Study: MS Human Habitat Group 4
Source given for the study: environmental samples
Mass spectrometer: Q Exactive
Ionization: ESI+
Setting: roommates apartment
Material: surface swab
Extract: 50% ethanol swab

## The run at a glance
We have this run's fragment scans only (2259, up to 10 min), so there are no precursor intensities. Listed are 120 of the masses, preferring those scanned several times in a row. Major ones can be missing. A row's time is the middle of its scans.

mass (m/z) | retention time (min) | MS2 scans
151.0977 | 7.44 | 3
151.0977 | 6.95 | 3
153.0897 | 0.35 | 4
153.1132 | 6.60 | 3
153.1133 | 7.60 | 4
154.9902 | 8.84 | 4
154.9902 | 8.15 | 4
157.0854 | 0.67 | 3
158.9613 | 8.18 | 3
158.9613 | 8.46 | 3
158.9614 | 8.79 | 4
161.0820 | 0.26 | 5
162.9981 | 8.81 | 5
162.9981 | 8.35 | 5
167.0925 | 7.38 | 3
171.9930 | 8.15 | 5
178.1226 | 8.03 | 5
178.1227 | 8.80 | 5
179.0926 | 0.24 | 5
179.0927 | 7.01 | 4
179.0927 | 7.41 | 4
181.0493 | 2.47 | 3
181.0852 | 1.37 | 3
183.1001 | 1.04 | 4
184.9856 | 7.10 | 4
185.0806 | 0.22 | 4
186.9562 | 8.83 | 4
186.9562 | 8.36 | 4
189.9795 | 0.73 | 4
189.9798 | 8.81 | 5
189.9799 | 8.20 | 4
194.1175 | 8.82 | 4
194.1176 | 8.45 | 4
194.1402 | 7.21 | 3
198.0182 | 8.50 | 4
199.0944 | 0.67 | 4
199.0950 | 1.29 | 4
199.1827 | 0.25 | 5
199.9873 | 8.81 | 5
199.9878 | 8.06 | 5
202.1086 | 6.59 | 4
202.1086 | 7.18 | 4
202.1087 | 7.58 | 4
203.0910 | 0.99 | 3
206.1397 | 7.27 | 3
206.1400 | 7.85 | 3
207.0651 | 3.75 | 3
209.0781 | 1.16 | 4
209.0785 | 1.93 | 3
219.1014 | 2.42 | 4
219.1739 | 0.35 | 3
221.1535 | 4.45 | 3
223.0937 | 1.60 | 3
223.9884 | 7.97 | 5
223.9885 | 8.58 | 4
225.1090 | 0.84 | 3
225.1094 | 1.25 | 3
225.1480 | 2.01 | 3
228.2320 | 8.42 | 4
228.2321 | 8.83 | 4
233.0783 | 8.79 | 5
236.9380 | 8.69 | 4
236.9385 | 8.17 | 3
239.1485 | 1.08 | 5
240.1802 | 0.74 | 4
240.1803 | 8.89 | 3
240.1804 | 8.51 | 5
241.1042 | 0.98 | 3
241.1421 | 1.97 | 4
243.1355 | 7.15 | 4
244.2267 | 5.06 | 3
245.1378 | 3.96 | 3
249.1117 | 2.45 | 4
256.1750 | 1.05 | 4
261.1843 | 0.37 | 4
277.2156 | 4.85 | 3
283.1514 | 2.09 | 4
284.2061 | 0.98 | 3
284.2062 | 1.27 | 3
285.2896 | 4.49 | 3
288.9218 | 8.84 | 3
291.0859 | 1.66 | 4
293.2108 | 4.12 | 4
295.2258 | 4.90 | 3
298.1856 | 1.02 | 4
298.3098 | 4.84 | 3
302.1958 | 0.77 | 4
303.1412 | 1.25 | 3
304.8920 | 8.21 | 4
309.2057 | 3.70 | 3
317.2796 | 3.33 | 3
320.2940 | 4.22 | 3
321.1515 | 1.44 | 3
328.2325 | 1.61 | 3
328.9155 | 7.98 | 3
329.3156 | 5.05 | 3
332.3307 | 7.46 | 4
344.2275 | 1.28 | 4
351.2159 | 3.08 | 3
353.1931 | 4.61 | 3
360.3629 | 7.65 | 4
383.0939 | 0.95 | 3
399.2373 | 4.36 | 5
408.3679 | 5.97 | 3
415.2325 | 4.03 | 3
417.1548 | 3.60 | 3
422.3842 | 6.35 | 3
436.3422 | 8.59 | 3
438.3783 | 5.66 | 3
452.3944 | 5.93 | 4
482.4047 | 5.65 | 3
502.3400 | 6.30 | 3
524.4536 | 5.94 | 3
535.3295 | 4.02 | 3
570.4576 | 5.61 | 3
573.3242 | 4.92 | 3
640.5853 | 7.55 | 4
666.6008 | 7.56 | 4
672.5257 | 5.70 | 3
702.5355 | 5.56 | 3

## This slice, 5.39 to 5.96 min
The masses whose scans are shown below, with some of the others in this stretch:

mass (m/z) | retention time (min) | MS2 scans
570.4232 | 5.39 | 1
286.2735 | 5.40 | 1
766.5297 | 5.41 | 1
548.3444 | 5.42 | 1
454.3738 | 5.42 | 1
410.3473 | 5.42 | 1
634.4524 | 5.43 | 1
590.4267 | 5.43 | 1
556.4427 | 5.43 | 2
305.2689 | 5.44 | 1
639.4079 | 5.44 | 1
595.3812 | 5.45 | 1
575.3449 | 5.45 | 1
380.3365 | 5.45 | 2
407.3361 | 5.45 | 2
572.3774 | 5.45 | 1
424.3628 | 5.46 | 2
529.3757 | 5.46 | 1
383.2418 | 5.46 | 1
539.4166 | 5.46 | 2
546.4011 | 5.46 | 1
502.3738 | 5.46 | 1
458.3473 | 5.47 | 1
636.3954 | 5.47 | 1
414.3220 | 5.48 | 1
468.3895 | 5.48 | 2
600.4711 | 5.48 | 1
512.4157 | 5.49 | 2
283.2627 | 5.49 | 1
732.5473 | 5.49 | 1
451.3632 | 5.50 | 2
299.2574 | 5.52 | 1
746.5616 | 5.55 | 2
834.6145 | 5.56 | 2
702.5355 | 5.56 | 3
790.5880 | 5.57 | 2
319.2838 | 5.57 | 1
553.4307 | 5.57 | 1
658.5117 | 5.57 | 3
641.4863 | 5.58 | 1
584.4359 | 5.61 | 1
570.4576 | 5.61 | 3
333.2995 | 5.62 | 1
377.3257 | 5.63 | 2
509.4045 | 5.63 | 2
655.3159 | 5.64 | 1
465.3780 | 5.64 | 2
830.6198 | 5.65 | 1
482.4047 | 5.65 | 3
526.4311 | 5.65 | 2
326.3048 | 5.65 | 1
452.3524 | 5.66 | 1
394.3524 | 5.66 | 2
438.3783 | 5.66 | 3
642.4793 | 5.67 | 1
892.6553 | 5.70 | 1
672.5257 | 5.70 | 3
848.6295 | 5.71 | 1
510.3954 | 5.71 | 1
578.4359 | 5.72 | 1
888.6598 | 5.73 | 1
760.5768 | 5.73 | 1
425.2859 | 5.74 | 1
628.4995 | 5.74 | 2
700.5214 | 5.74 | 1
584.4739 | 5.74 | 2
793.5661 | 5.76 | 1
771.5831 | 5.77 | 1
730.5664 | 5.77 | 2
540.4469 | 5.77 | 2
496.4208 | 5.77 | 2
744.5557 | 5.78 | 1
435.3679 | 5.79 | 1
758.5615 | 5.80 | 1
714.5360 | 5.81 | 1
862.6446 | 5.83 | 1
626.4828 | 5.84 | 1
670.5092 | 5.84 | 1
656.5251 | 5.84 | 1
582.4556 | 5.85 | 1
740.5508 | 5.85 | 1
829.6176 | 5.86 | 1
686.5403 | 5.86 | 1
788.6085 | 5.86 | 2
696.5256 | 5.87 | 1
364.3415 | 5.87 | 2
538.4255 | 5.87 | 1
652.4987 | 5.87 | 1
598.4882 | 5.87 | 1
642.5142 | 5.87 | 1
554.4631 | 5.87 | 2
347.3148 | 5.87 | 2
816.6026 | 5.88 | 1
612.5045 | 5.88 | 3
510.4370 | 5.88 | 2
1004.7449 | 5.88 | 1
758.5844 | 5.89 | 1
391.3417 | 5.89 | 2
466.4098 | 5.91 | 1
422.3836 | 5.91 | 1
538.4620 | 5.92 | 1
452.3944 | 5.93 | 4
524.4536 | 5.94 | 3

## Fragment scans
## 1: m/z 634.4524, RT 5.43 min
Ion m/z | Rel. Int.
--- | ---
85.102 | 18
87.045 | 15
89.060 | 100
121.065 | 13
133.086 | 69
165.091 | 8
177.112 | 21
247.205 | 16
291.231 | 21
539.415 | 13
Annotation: Level 3: C33H60O10 | [M+NH4]+ | Nonoxynol-9 or isomer | C(CCCCC)CCCc1ccc(OCCOCCOCCOCCOCCOCCOCCOCCOCCO)cc1. Compound class: Phenol ethers.
Peaks: 291.231 C19H31O2+ | 247.205 C17H27O+ | 177.112 C8H17O4+ | 165.091 C10H13O2+ | 133.086 C6H13O3+ | 121.065 C8H9O+ | 89.060 C4H9O2+ | 87.045 C4H7O2+ | 85.102 C6H13+

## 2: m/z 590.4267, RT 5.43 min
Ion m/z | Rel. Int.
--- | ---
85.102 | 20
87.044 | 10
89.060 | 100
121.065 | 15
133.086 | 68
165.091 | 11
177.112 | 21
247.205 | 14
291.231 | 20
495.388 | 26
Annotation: Tentatively CCCCCCCCCc1ccc(OCCOCCOCCOCCOCCOCCOCCOCCO)cc1 or a related isomer (C31H56O9, [M+NH4]+). (p = 0.51).
Possible structures for C31H56O9 [M+NH4]+ (probability): 34% CCCCCCCCCc1ccc(OCCOCCOCCOCCOCCOCCOCCOCCO)cc1 | 7% CCCCCCCCCc1ccccc1OCCOCCOCCOCCOCCOCCOCCOCCO | 4% CCCCCCC(C)(C)c1ccc(OCCOCCOCCOCCOCCOCCOCCOCCO)cc1 | 55% other
Peaks: 495.388 C26H55O8+ (C5H5NO lost) | 291.231 C19H31O2+ | 247.205 C17H27O+ | 165.091 C10H13O2+ | 121.065 C8H9O+ | 87.044 C4H7O2+ | 85.102 C6H13+

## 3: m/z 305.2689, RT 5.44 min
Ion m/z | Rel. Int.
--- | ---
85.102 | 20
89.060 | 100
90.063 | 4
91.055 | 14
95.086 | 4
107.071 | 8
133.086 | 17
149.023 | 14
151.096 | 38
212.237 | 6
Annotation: Tentatively 2-[2-(2-undecoxyethoxy)ethoxy]ethanol, CCCCCCCCCCCOCCOCCOCCO or a related isomer (C17H36O4, [M+H]+). (p = 0.69). Class: Organooxygen compounds.
Peaks: 151.096 C6H15O4+ (C11H22 lost) | 107.071 C4H11O3+ (C13H26O lost) | 95.086 C7H11+ | 91.055 C7H7+ | 85.102 C6H13+

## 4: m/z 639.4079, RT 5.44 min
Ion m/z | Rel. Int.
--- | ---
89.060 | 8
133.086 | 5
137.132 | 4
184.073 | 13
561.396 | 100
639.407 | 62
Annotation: Comes out with scan 1, and together they fit one molecule, C33H60O10, as [M+NH4]+ there and [M+Na]+ here. The ion is then C33H60NaO10+.

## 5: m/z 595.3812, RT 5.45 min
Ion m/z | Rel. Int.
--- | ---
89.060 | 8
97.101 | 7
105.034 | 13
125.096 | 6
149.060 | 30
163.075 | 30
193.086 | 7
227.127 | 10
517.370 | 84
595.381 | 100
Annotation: Elutes with scan 2, and the two masses fit one molecule, C31H56O9, as [M+NH4]+ there and [M+Na]+ here. That would make the ion C31H56NaO9+.

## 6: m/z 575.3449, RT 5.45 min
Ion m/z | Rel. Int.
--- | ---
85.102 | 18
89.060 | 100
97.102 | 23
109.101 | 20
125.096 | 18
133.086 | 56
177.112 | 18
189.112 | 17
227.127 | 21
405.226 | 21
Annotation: Tentatively CCCCCCCCCCCCOCCOCCOCCOCCOCCOCCOCCOS(=O)(=O)O or a related isomer (C26H54O11S, [M+H]+). (p = 0.53).
Peaks: 227.127 C12H19O4+ | 189.112 C9H17O4+ | 177.112 C8H17O4+ | 133.086 C6H13O3+ | 125.096 C8H13O+ | 109.101 C8H13+ | 97.102 C7H13+ | 89.060 C4H9O2+ | 85.102 C6H13+

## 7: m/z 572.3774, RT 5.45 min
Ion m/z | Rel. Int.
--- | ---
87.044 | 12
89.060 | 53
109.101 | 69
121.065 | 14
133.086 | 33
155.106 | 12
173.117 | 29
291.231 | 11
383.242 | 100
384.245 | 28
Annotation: Ion formula probably C30H54NO9+. This spectrum alone may not be enough to confirm it. (p = 0.56).
Peaks: 383.242 C21H35O6+ (C9H19NO3 lost) | 291.231 C19H31O2+ | 173.117 C9H17O3+ | 155.106 C9H15O2+ | 133.086 C6H13O3+ | 121.065 C8H9O+ | 109.101 C8H13+ | 89.060 C4H9O2+ | 87.044 C4H7O2+

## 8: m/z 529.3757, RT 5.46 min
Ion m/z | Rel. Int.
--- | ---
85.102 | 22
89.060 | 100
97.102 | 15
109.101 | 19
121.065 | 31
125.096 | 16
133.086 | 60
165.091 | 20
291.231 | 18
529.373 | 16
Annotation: Ion C29H53O8+, likely [M+H]+ of C29H52O8; structure open. (p = 0.94).
Possible structures for C29H52O8 [M+H]+ (probability): 22% CCCCCCCCCc1ccc(OCCOCCOCCOCCOCCOCCOCCO)cc1 | 15% CCCCCCC(C)(C)c1ccc(OCCOCCOCCOCCOCCOCCOCCO)cc1 | 63% other
Peaks: 529.373 C29H53O8+ precursor | 291.231 C19H31O2+ | 165.091 C10H13O2+ | 125.096 C8H13O+ | 121.065 C8H9O+ | 109.101 C8H13+ | 97.102 C7H13+ | 85.102 C6H13+

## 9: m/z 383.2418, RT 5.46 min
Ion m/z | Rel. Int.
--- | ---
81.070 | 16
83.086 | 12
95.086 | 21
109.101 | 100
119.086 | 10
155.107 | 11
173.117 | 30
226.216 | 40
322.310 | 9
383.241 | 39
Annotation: Ion formula probably C21H35O6+. (p = 0.73).
Peaks: 383.241 C21H35O6+ precursor | 173.117 C9H17O3+ | 155.107 C9H15O2+ | 119.086 C9H11+ | 109.101 C8H13+ | 95.086 C7H11+ | 83.086 C6H11+ | 81.070 C6H9+

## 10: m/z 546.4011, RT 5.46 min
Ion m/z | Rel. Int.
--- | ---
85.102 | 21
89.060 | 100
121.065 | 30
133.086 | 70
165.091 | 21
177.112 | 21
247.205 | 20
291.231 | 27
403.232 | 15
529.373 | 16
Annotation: Appears at about the same time as scan 8, and the two masses fit one molecule, C29H52O8, as [M+H]+ there and [M+NH4]+ here. Tentatively CCCCCCCCCc1ccc(OCCOCCOCCOCCOCCOCCOCCO)cc1 or a related isomer (C29H52O8, [M+NH4]+). (p = 0.52). Class: Benzene and substituted derivatives.
Possible structures for C29H52O8 [M+NH4]+ (probability): 22% CCCCCCCCCc1ccc(OCCOCCOCCOCCOCCOCCOCCO)cc1 | 18% CCCCCCC(C)(C)c1ccc(OCCOCCOCCOCCOCCOCCOCCO)cc1 | 60% other
Peaks: 529.373 C29H53O8+ (NH3 lost) | 403.232 C20H35O8+ (C9H21N lost) | 291.231 C19H31O2+ | 247.205 C17H27O+ | 165.091 C10H13O2+ | 121.065 C8H9O+ | 85.102 C6H13+

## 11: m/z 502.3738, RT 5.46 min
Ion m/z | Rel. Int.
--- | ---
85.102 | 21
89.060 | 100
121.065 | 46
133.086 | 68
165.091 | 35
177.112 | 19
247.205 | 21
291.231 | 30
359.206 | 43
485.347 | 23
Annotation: Ion C27H52NO7+, likely [M+NH4]+ of C27H48O7; structure open. (p = 0.99). Class: Benzene and substituted derivatives.
Possible structures for C27H48O7 [M+NH4]+ (probability): 21% CCCCCCC(C)(C)c1ccc(OCCOCCOCCOCCOCCOCCO)cc1 | 14% CCCCCCCCCc1ccc(OCCOCCOCCOCCOCCOCCO)cc1 | 65% other
Peaks: 485.347 C27H49O7+ (NH3 lost) | 359.206 C18H31O7+ (C9H21N lost) | 247.205 C17H27O+ | 165.091 C10H13O2+ | 121.065 C8H9O+ | 85.102 C6H13+

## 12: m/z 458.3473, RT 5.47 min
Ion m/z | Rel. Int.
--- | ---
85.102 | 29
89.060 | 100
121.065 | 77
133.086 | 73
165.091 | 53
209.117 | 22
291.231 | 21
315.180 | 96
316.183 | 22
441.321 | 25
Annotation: Ion C25H48NO6+, likely [M+NH4]+ of C25H44O6; structure open. (p = 0.98). Class: Benzene and substituted derivatives.
Possible structures for C25H44O6 [M+NH4]+ (probability): 28% CCCCCCC(C)(C)c1ccc(OCCOCCOCCOCCOCCO)cc1 | 14% CCCCCCCCCc1ccc(OCCOCCOCCOCCOCCO)cc1 | 58% other
Peaks: 441.321 C25H45O6+ (NH3 lost) | 315.180 C16H27O6+ (C9H21N lost) | 209.117 C12H17O3+ | 165.091 C10H13O2+ | 121.065 C8H9O+ | 85.102 C6H13+

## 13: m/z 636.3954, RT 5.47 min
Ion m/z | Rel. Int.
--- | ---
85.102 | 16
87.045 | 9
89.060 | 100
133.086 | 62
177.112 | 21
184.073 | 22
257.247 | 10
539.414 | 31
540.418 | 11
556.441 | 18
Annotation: [M+NH4]+ of C28H58O12S; probably CCCCCCCCCCCCOCCOCCOCCOCCOCCOCCOCCOCCOS(=O)(=O)O or a near isomer. (p = 0.70).
Peaks: 539.414 C28H59O9+ (H3NO3S lost) | 257.247 C16H33O2+ | 177.112 C8H17O4+ | 133.086 C6H13O3+ | 89.060 C4H9O2+ | 87.045 C4H7O2+ | 85.102 C6H13+

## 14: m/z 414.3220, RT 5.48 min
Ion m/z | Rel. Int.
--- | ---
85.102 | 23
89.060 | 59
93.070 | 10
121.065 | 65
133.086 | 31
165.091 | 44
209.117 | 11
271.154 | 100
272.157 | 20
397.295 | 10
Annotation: Ion C23H44NO5+, likely [M+NH4]+ of C23H40O5; structure open. (p = 0.97).
Peaks: 397.295 C23H41O5+ (NH3 lost) | 271.154 C14H23O5+ (C9H21N lost) | 209.117 C12H17O3+ | 165.091 C10H13O2+ | 121.065 C8H9O+ | 93.070 C7H9+ | 85.102 C6H13+

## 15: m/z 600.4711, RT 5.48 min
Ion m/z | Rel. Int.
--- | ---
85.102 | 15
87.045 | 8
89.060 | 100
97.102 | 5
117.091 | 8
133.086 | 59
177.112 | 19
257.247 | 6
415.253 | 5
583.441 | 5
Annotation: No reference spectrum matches. No confident formula. Small ions: 133.086 C6H13O3+, 117.091 C6H13O2+, 89.060 C4H9O2+, 87.045 C4H7O2+, 85.102 C6H13+.

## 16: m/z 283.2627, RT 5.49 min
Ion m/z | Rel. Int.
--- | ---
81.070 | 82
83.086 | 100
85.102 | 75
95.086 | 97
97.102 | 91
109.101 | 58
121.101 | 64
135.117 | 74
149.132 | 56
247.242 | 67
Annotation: Ion C18H35O2+, likely [M+H]+ of C18H34O2; structure open. (p = 0.87). Class: Fatty Acyls.
Peaks: 247.242 C18H31+ (2 H2O lost) | 149.132 C11H17+ | 135.117 C10H15+ | 121.101 C9H13+ | 109.101 C8H13+ (C10H22O2 lost) | 97.102 C7H13+ (C11H22O2 lost) | 95.086 C7H11+ (C11H24O2 lost) | 85.102 C6H13+ (C12H22O2 lost) | 83.086 C6H11+ | 81.070 C6H9+

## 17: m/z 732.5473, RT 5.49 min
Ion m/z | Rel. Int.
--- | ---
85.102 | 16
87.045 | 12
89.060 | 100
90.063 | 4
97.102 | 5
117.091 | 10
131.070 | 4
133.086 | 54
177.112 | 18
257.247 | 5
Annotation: Tentatively CCCCCCCCCCCCOCCOCCOCCOCCOCCOCCOCCOCCOCCOCCOCCOCCO or a related isomer (C36H74O13, [M+NH4]+). (p = 0.54). Class: Organooxygen compounds.
Peaks: 257.247 C16H33O2+ | 177.112 C8H17O4+ | 133.086 C6H13O3+ | 131.070 C6H11O3+ | 117.091 C6H13O2+ | 97.102 C7H13+ | 89.060 C4H9O2+ | 87.045 C4H7O2+ | 85.102 C6H13+

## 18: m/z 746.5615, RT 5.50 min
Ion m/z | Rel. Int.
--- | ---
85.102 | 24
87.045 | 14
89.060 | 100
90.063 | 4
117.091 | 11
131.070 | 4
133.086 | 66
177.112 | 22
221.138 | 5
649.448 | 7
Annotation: Tentatively CCCCCCCCCCCCCOCCOCCOCCOCCOCCOCCOCCOCCOCCOCCOCCOCCO or a related isomer (C37H76O13, [M+NH4]+). (p = 0.51).
Possible structures for C37H76O13 [M+NH4]+ (probability): 37% CCCCCCCCCCCCCOCCOCCOCCOCCOCCOCCOCCOCCOCCOCCOCCOCCO | 4% CC(C)CCCCCCCCCCOCCOCCOCCOCCOCCOCCOCCOCCOCCOCCOCCOCCO | 59% other
Peaks: 221.138 C10H21O5+ | 177.112 C8H17O4+ | 133.086 C6H13O3+ | 131.070 C6H11O3+ | 117.091 C6H13O2+ | 89.060 C4H9O2+ | 87.045 C4H7O2+ | 85.102 C6H13+

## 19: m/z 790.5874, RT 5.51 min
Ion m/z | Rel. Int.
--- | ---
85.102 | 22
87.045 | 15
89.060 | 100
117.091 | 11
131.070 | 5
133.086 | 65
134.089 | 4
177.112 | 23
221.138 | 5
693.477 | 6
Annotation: Ion C39H84NO14+, likely [M+NH4]+ of C39H80O14; structure open. (p = 0.83).
Possible structures for C39H80O14 [M+NH4]+ (probability): 45% CCCCCCCCCCCCCOCCOCCOCCOCCOCCOCCOCCOCCOCCOCCOCCOCCOCCO | 5% CC(C)CCCCCCCCCCOCCOCCOCCOCCOCCOCCOCCOCCOCCOCCOCCOCCOCCO | 50% other
Peaks: 221.138 C10H21O5+ | 177.112 C8H17O4+ | 133.086 C6H13O3+ | 131.070 C6H11O3+ | 117.091 C6H13O2+ | 89.060 C4H9O2+ | 87.045 C4H7O2+ | 85.102 C6H13+

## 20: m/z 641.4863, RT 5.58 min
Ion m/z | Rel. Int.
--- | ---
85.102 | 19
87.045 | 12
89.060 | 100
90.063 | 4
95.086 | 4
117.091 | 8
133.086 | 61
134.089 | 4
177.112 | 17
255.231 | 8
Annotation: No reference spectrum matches. No confident formula. Small ions: 133.086 C6H13O3+, 117.091 C6H13O2+, 89.060 C4H9O2+, 87.045 C4H7O2+, 85.102 C6H13+.

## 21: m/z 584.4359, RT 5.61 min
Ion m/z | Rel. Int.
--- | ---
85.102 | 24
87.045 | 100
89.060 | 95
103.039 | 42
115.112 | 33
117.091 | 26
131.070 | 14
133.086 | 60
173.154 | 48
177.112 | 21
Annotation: Ion C29H62NO10+, likely [M+NH4]+ of C29H58O10; structure open. (p = 0.89). Class: Carboxylic acids and derivatives.
Possible structures for C29H58O10 [M+NH4]+ (probability): 41% CCCCCCCCCCCCCOCCOCCOCCOCCOCCOCCOCCOCC(=O)O | 59% other
Peaks: 177.112 C8H17O4+ | 173.154 C10H21O2+ | 133.086 C6H13O3+ | 131.070 C6H11O3+ | 117.091 C6H13O2+ | 115.112 C7H15O+ | 103.039 C4H7O3+ | 89.060 C4H9O2+ | 87.045 C4H7O2+ | 85.102 C6H13+

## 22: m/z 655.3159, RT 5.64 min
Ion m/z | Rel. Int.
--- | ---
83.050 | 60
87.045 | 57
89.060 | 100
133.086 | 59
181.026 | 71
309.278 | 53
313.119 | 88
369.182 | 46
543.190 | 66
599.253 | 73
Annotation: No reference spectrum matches. No confident formula. Small ions: 133.086 C6H13O3+, 89.060 C4H9O2+, 87.045 C4H7O2+, 83.050 C5H7O+.

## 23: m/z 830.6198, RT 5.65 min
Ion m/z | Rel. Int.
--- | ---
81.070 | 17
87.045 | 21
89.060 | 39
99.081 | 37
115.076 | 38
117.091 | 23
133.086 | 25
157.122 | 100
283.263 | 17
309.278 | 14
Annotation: Ion formula probably C42H88NO14+. (p = 0.63).
Possible structures for C42H84O14 [M+NH4]+ (probability): 15% C=CCOCC(C)OCC(C)OCC(C)OCC(C)OCC(C)OCC(C)OCC(C)OCC(C)OCC(C)OCC(C)OCC(C)OCC(C)OCC(C)O (in silico) | 85% other
Peaks: 309.278 C20H37O2+ | 283.263 C18H35O2+ | 157.122 C9H17O2+ | 133.086 C6H13O3+ | 117.091 C6H13O2+ | 115.076 C6H11O2+ | 99.081 C6H11O+ | 89.060 C4H9O2+ | 87.045 C4H7O2+ | 81.070 C6H9+

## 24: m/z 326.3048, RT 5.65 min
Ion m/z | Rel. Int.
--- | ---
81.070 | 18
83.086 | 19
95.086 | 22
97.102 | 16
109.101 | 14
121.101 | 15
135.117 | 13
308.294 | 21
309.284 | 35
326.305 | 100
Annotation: Composition C20H40NO2+; not identified further. (p = 1.00). Class: Organonitrogen compounds.
Peaks: 326.305 C20H40NO2+ precursor | 308.294 C20H38NO+ (H2O lost) | 135.117 C10H15+ | 121.101 C9H13+ | 109.101 C8H13+ | 97.102 C7H13+ | 95.086 C7H11+ | 83.086 C6H11+ | 81.070 C6H9+

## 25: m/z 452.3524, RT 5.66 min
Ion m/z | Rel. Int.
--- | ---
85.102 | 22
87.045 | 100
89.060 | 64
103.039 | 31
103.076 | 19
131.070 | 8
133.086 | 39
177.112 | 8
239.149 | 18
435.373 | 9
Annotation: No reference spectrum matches. No confident formula. Small ions: 133.086 C6H13O3+, 131.070 C6H11O3+, 103.076 C5H11O2+, 103.039 C4H7O3+, 89.060 C4H9O2+, 87.045 C4H7O2+, 85.102 C6H13+.

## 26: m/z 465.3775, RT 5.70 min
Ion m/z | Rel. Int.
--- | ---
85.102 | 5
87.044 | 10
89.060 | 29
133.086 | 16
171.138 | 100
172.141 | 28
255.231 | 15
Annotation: Ion formula probably C25H53O7+. (p = 0.77).
Peaks: 255.231 C16H31O2+ | 171.138 C10H19O2+ | 87.044 C4H7O2+ | 85.102 C6H13+

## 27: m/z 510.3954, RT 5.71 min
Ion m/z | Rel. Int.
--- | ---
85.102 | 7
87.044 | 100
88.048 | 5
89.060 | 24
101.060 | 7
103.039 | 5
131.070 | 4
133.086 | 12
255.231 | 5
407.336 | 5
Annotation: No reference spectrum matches. No confident formula. Small ions: 133.086 C6H13O3+, 103.039 C4H7O3+, 101.060 C5H9O2+, 89.060 C4H9O2+, 87.044 C4H7O2+, 85.102 C6H13+.

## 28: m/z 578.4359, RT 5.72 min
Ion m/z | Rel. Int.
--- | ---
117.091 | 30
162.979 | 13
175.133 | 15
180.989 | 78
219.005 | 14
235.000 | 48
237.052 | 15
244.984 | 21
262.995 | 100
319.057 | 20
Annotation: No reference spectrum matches. No confident formula. Small ions: 117.091 C6H13O2+.

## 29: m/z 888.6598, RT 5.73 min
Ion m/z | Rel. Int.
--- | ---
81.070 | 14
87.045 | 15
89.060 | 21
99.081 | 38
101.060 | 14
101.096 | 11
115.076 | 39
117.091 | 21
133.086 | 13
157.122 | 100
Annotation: Ion formula probably C45H94NO15+. This ion alone may not settle the call. (p = 0.56).
Peaks: 157.122 C9H17O2+ | 133.086 C6H13O3+ | 117.091 C6H13O2+ | 115.076 C6H11O2+ | 101.096 C6H13O+ | 101.060 C5H9O2+ | 99.081 C6H11O+ | 89.060 C4H9O2+ | 87.045 C4H7O2+ | 81.070 C6H9+

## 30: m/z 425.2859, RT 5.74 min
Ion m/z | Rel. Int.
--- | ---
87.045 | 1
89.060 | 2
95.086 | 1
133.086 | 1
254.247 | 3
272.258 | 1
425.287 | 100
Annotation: Ion formula probably C22H42NaO6+. (p = 0.69).
Peaks: 425.287 C22H42NaO6+ precursor | 95.086 C7H11+ | 87.045 C4H7O2+

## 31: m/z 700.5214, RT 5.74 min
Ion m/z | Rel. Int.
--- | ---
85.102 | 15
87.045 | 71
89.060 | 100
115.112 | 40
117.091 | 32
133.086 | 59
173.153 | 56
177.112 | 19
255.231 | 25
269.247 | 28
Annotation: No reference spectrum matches. No confident formula. Small ions: 133.086 C6H13O3+, 117.091 C6H13O2+, 115.112 C7H15O+, 89.060 C4H9O2+, 87.045 C4H7O2+, 85.102 C6H13+.

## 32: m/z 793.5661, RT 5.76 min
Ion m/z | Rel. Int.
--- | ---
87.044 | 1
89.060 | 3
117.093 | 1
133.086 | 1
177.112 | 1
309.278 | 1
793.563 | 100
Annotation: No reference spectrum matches. No confident formula. Small ions: 133.086 C6H13O3+, 89.060 C4H9O2+, 87.044 C4H7O2+.

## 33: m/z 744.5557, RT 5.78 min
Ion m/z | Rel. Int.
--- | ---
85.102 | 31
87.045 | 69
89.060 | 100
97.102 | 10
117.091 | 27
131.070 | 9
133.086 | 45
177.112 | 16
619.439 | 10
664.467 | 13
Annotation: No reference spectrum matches. No confident formula. Small ions: 133.086 C6H13O3+, 131.070 C6H11O3+, 117.091 C6H13O2+, 97.102 C7H13+, 89.060 C4H9O2+, 87.045 C4H7O2+, 85.102 C6H13+.

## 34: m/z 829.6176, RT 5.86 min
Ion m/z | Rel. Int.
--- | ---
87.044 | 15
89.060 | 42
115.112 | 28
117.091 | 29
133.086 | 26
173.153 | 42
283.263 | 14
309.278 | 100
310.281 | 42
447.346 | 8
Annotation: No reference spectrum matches. No confident formula. Small ions: 133.086 C6H13O3+, 117.091 C6H13O2+, 115.112 C7H15O+, 89.060 C4H9O2+, 87.044 C4H7O2+.

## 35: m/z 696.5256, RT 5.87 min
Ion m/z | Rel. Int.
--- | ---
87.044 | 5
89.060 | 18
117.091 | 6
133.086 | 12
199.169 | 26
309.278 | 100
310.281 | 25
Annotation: Tentatively CCCCCCCCC=CCCCCCCCC(=O)OCCOCCOCCOCCOCCOCCOCCOCCOCCO or a related isomer (C36H70O11, [M+NH4]+). (p = 0.63). Class: Fatty Acyls.
Peaks: 309.278 C20H37O2+ | 199.169 C12H23O2+ | 133.086 C6H13O3+ | 117.091 C6H13O2+ | 89.060 C4H9O2+ | 87.044 C4H7O2+

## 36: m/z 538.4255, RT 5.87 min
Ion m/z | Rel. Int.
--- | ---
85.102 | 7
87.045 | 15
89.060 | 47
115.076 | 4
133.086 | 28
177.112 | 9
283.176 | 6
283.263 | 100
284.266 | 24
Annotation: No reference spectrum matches. No confident formula. Small ions: 133.086 C6H13O3+, 89.060 C4H9O2+, 87.045 C4H7O2+, 85.102 C6H13+.

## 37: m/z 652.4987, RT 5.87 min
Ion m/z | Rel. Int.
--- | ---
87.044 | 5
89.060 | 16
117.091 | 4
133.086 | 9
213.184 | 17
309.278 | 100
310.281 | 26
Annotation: Tentatively CCCCCCCCC=CCCCCCCCC(=O)OCCOCCOCCOCCOCCOCCOCCOCCO or a related isomer (C34H66O10, [M+NH4]+). (p = 0.57). Class: Fatty Acyls.
Peaks: 309.278 C20H37O2+ | 213.184 C13H25O2+ | 117.091 C6H13O2+ | 87.044 C4H7O2+

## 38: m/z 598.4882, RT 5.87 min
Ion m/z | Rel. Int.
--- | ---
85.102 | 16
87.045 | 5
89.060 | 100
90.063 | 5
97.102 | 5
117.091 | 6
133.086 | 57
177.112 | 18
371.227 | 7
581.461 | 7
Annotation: Tentatively CCCCCCCCCCCCCCCOCCOCCOCCOCCOCCOCCOCCOCCO or a related isomer (C31H64O9, [M+NH4]+). (p = 0.68).
Peaks: 581.461 C31H65O9+ (NH3 lost) | 371.227 C16H35O9+ | 117.091 C6H13O2+ | 97.102 C7H13+ | 87.045 C4H7O2+ | 85.102 C6H13+

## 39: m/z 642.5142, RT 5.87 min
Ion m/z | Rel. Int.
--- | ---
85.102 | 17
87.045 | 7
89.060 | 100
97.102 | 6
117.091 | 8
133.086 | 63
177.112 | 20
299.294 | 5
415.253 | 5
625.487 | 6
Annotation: Tentatively CCCCCCCCCCCCCCCOCCOCCOCCOCCOCCOCCOCCOCCOCCO or a related isomer (C33H68O10, [M+NH4]+). (p = 0.52). Class: Organooxygen compounds.
Peaks: 625.487 C33H69O10+ (NH3 lost) | 415.253 C18H39O10+ | 299.294 C19H39O2+ | 177.112 C8H17O4+ | 133.086 C6H13O3+ | 117.091 C6H13O2+ | 97.102 C7H13+ | 89.060 C4H9O2+ | 87.045 C4H7O2+ | 85.102 C6H13+

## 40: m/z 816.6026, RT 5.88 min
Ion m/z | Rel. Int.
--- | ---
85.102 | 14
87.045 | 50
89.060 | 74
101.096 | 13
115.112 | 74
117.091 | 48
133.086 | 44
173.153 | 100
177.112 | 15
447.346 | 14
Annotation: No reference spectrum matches. No confident formula. Small ions: 133.086 C6H13O3+, 117.091 C6H13O2+, 115.112 C7H15O+, 101.096 C6H13O+, 89.060 C4H9O2+, 87.045 C4H7O2+, 85.102 C6H13+.

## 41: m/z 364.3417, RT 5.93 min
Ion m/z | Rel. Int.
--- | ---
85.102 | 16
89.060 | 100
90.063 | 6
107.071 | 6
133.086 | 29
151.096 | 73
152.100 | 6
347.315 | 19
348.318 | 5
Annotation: Tentatively 2-[2-(2-tetradecoxyethoxy)ethoxy]ethanol, CCCCCCCCCCCCCCOCCOCCOCCO or a related isomer (C20H42O4, [M+NH4]+). (p = 0.61). Class: Organooxygen compounds.
Peaks: 347.315 C20H43O4+ (NH3 lost) | 151.096 C6H15O4+ | 107.071 C4H11O3+ | 85.102 C6H13+

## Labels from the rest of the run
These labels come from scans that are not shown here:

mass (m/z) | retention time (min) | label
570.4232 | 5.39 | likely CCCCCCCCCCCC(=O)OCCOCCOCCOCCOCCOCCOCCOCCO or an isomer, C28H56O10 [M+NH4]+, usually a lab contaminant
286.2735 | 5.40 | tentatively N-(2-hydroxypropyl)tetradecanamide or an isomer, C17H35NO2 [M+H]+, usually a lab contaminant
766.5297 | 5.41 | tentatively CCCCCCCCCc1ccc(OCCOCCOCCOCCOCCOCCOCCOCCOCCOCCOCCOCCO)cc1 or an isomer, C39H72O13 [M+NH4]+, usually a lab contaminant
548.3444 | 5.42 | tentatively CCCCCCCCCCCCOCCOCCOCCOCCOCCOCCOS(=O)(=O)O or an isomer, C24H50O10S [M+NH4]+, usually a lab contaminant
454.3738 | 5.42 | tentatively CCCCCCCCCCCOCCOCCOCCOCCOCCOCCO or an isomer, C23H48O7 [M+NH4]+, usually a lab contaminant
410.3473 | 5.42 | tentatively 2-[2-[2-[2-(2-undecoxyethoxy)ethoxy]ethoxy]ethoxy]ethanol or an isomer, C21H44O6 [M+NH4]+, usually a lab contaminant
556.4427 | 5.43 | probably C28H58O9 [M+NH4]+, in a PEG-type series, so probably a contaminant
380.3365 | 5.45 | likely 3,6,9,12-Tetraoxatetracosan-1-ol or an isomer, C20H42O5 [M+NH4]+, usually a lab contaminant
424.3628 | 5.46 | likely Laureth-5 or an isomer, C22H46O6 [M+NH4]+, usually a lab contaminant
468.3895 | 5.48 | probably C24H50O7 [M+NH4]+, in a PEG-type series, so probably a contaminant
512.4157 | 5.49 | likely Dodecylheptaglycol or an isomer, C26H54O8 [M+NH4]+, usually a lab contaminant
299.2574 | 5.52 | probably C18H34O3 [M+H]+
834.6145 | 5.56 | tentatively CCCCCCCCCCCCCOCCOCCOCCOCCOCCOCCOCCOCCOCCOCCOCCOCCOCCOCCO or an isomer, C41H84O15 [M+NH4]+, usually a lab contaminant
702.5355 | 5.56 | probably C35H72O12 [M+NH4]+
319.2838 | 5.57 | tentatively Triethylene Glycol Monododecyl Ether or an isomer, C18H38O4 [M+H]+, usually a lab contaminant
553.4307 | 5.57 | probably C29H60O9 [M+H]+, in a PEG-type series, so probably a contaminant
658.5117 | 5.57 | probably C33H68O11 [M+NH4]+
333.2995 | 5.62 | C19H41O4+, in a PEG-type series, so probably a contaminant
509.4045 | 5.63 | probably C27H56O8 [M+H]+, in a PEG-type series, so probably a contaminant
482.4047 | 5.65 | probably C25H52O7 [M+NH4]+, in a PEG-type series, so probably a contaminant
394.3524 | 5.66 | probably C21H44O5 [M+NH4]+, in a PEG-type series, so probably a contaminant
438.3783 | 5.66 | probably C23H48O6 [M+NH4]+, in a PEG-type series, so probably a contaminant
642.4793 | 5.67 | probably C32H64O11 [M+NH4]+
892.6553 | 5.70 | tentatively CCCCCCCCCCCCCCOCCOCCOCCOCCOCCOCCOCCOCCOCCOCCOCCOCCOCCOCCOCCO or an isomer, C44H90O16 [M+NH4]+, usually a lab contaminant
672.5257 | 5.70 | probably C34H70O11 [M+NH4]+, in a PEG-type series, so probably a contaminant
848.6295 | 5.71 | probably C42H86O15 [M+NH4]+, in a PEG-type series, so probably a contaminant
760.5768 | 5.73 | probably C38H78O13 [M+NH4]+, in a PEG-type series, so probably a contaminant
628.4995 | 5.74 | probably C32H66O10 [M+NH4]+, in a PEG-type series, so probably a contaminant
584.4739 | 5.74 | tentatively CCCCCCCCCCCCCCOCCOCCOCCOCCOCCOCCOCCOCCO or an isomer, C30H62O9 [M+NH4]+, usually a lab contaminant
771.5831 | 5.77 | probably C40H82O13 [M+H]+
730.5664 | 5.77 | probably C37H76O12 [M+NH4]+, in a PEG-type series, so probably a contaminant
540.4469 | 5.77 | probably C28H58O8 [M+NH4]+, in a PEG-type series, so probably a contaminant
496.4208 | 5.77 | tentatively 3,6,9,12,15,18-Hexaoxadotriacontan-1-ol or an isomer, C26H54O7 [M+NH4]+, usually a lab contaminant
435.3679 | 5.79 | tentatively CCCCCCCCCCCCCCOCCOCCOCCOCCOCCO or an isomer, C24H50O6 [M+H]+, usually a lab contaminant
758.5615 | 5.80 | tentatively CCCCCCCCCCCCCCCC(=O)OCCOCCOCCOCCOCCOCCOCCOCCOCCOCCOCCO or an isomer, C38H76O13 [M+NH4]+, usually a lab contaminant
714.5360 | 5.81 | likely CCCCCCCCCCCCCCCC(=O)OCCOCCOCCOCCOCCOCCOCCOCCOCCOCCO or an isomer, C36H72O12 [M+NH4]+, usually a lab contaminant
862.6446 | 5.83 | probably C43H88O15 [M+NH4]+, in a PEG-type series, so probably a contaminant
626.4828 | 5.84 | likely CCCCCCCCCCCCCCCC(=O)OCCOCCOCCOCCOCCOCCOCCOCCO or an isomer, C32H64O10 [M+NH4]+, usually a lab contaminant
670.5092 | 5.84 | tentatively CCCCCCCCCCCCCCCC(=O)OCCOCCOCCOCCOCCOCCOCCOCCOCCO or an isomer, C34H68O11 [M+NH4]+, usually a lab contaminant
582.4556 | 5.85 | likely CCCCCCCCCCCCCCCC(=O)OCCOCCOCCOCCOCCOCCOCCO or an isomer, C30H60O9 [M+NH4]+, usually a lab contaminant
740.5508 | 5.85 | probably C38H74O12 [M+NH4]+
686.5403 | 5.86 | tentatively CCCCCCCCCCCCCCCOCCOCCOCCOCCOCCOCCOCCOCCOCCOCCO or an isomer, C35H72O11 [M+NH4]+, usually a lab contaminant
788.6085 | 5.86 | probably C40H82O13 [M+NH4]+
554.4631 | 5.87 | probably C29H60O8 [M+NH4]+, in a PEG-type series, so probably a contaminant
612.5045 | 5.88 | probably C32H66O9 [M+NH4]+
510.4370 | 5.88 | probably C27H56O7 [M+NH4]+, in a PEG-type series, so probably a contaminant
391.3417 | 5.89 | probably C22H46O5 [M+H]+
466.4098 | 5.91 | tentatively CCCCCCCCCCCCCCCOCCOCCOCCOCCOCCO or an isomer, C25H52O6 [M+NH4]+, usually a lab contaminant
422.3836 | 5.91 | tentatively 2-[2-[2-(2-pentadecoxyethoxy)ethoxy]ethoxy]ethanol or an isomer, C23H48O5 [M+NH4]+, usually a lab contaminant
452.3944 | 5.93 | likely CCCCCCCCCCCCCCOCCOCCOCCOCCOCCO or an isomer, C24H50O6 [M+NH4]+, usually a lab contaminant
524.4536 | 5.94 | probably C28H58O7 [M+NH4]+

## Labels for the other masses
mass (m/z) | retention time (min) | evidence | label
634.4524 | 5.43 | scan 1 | tentatively Nonoxynol-9 or an isomer, C33H60O10 [M+NH4]+, usually a lab contaminant
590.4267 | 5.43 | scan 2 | tentatively CCCCCCCCCc1ccc(OCCOCCOCCOCCOCCOCCOCCOCCO)cc1 or an isomer, C31H56O9 [M+NH4]+, usually a lab contaminant
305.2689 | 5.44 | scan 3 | tentatively 2-[2-(2-undecoxyethoxy)ethoxy]ethanol or an isomer, C17H36O4 [M+H]+, usually a lab contaminant
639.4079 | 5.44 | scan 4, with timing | probably [M+Na]+ of the molecule that gives 634.4524 (tentatively Nonoxynol-9 or an isomer), usually a lab contaminant
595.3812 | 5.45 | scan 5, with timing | probably [M+Na]+ of the molecule that gives 590.4267 (tentatively CCCCCCCCCc1ccc(OCCOCCOCCOCCOCCOCCOCCOCCO)cc1 or an isomer), usually a lab contaminant
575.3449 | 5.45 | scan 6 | tentatively CCCCCCCCCCCCOCCOCCOCCOCCOCCOCCOCCOS(=O)(=O)O or an isomer, C26H54O11S [M+H]+, usually a lab contaminant
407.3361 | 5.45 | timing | probably [M+H]+ of the molecule that gives 424.3628 (likely Laureth-5 or an isomer), usually a lab contaminant
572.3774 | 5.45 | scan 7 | tentatively C30H54NO9+
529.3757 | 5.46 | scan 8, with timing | probably [M+H]+ of the molecule that gives 546.4011 (tentatively CCCCCCCCCc1ccc(OCCOCCOCCOCCOCCOCCOCCO)cc1 or an isomer), usually a lab contaminant
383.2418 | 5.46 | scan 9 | tentatively C21H35O6+
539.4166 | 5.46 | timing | probably [M+H]+ of the molecule that gives 556.4427 (C28H58O9), in a PEG-type series, so probably a contaminant
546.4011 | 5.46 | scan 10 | tentatively CCCCCCCCCc1ccc(OCCOCCOCCOCCOCCOCCOCCO)cc1 or an isomer, C29H52O8 [M+NH4]+, usually a lab contaminant
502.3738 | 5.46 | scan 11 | probably C27H48O7 [M+NH4]+, in a PEG-type series, so probably a contaminant
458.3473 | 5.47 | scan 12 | probably C25H44O6 [M+NH4]+, in a PEG-type series, so probably a contaminant
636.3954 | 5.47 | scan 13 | likely CCCCCCCCCCCCOCCOCCOCCOCCOCCOCCOCCOCCOS(=O)(=O)O or an isomer, C28H58O12S [M+NH4]+, usually a lab contaminant
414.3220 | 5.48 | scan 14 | probably C23H40O5 [M+NH4]+, in a PEG-type series, so probably a contaminant
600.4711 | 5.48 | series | probably a PEG-type polymer or detergent, one of a series with steps of C2H4O
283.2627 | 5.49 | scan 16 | probably C18H34O2 [M+H]+
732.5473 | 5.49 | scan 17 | tentatively CCCCCCCCCCCCOCCOCCOCCOCCOCCOCCOCCOCCOCCOCCOCCOCCO or an isomer, C36H74O13 [M+NH4]+, usually a lab contaminant
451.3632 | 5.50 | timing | probably [M+H]+ of the molecule that gives 468.3895 (C24H50O7), in a PEG-type series, so probably a contaminant
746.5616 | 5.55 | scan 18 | tentatively CCCCCCCCCCCCCOCCOCCOCCOCCOCCOCCOCCOCCOCCOCCOCCOCCO or an isomer, C37H76O13 [M+NH4]+, usually a lab contaminant
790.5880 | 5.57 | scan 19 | probably C39H80O14 [M+NH4]+
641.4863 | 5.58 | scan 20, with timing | probably [M+H]+ of the molecule that gives 658.5117 (C33H68O11)
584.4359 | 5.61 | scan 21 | probably C29H58O10 [M+NH4]+
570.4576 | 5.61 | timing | probably [M+NH4]+ of the molecule that gives 553.4307 (C29H60O9), in a PEG-type series, so probably a contaminant
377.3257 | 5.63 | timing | probably [M+H]+ of the molecule that gives 394.3524 (C21H44O5), in a PEG-type series, so probably a contaminant
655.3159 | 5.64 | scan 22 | unassigned
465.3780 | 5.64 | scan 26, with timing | probably [M+H]+ of the molecule that gives 482.4047 (C25H52O7), in a PEG-type series, so probably a contaminant
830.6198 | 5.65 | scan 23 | tentatively C42H88NO14+
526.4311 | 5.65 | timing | probably [M+NH4]+ of the molecule that gives 509.4045 (C27H56O8), in a PEG-type series, so probably a contaminant
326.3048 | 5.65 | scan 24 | C20H40NO2+
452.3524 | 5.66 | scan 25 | unassigned
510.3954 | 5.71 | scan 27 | unassigned
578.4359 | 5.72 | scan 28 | unassigned
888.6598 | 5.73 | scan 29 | tentatively C45H94NO15+
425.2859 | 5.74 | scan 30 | tentatively C22H42NaO6+
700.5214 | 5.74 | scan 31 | unassigned
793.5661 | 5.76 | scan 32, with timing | probably [M+Na]+ of the molecule that gives 771.5831 (C40H82O13)
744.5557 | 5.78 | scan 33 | unassigned
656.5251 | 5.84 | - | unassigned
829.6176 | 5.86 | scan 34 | unassigned
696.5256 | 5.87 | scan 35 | tentatively CCCCCCCCC=CCCCCCCCC(=O)OCCOCCOCCOCCOCCOCCOCCOCCOCCO or an isomer, C36H70O11 [M+NH4]+, usually a lab contaminant
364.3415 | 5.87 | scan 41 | tentatively 2-[2-(2-tetradecoxyethoxy)ethoxy]ethanol or an isomer, C20H42O4 [M+NH4]+, usually a lab contaminant
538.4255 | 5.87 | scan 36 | unassigned
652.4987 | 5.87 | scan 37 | tentatively CCCCCCCCC=CCCCCCCCC(=O)OCCOCCOCCOCCOCCOCCOCCOCCO or an isomer, C34H66O10 [M+NH4]+, usually a lab contaminant
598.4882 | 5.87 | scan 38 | tentatively CCCCCCCCCCCCCCCOCCOCCOCCOCCOCCOCCOCCOCCO or an isomer, C31H64O9 [M+NH4]+, usually a lab contaminant
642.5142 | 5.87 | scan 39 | tentatively CCCCCCCCCCCCCCCOCCOCCOCCOCCOCCOCCOCCOCCOCCO or an isomer, C33H68O10 [M+NH4]+, usually a lab contaminant
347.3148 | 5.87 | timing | probably [M+H]+ of the molecule that gives 364.3415 (tentatively 2-[2-(2-tetradecoxyethoxy)ethoxy]ethanol or an isomer), usually a lab contaminant
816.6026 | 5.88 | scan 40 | unassigned
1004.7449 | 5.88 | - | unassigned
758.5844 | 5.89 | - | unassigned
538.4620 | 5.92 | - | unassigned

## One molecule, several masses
- At 5.43 min, 2 masses probably come from one molecule, tentatively Nonoxynol-9 or an isomer (C33H60O10), usually a lab contaminant: 634.4524 [M+NH4]+ and 639.4079 [M+Na]+.
- At 5.43 min, 2 masses probably come from one molecule, tentatively CCCCCCCCCc1ccc(OCCOCCOCCOCCOCCOCCOCCOCCO)cc1 or an isomer (C31H56O9), usually a lab contaminant: 590.4267 [M+NH4]+ and 595.3812 [M+Na]+.
- At 5.43 min, 2 masses probably come from one molecule, C28H58O9, in a PEG-type series, so probably a contaminant: 556.4427 [M+NH4]+ and 539.4166 [M+H]+.
- At 5.46 min, 2 masses probably come from one molecule, likely Laureth-5 or an isomer (C22H46O6), usually a lab contaminant: 424.3628 [M+NH4]+ and 407.3361 [M+H]+.
- At 5.46 min, 2 masses probably come from one molecule, tentatively CCCCCCCCCc1ccc(OCCOCCOCCOCCOCCOCCOCCO)cc1 or an isomer (C29H52O8), usually a lab contaminant: 546.4011 [M+NH4]+ and 529.3757 [M+H]+.
- At 5.48 min, 2 masses probably come from one molecule, C24H50O7, in a PEG-type series, so probably a contaminant: 468.3895 [M+NH4]+ and 451.3632 [M+H]+.
- At 5.57 min, 2 masses probably come from one molecule, C29H60O9, in a PEG-type series, so probably a contaminant: 553.4307 [M+H]+ and 570.4576 [M+NH4]+.
- At 5.57 min, 2 masses probably come from one molecule, C33H68O11: 658.5117 [M+NH4]+ and 641.4863 [M+H]+.
- At 5.63 min, 2 masses probably come from one molecule, C27H56O8, in a PEG-type series, so probably a contaminant: 509.4045 [M+H]+ and 526.4311 [M+NH4]+.
- At 5.65 min, 2 masses probably come from one molecule, C25H52O7, in a PEG-type series, so probably a contaminant: 482.4047 [M+NH4]+ and 465.3780 [M+H]+.
- At 5.66 min, 2 masses probably come from one molecule, C21H44O5, in a PEG-type series, so probably a contaminant: 394.3524 [M+NH4]+ and 377.3257 [M+H]+.
- At 5.77 min, 2 masses probably come from one molecule, C40H82O13: 771.5831 [M+H]+ and 793.5661 [M+Na]+.
- At 5.87 min, 2 masses probably come from one molecule, tentatively 2-[2-(2-tetradecoxyethoxy)ethoxy]ethanol or an isomer (C20H42O4), usually a lab contaminant: 364.3415 [M+NH4]+ and 347.3148 [M+H]+.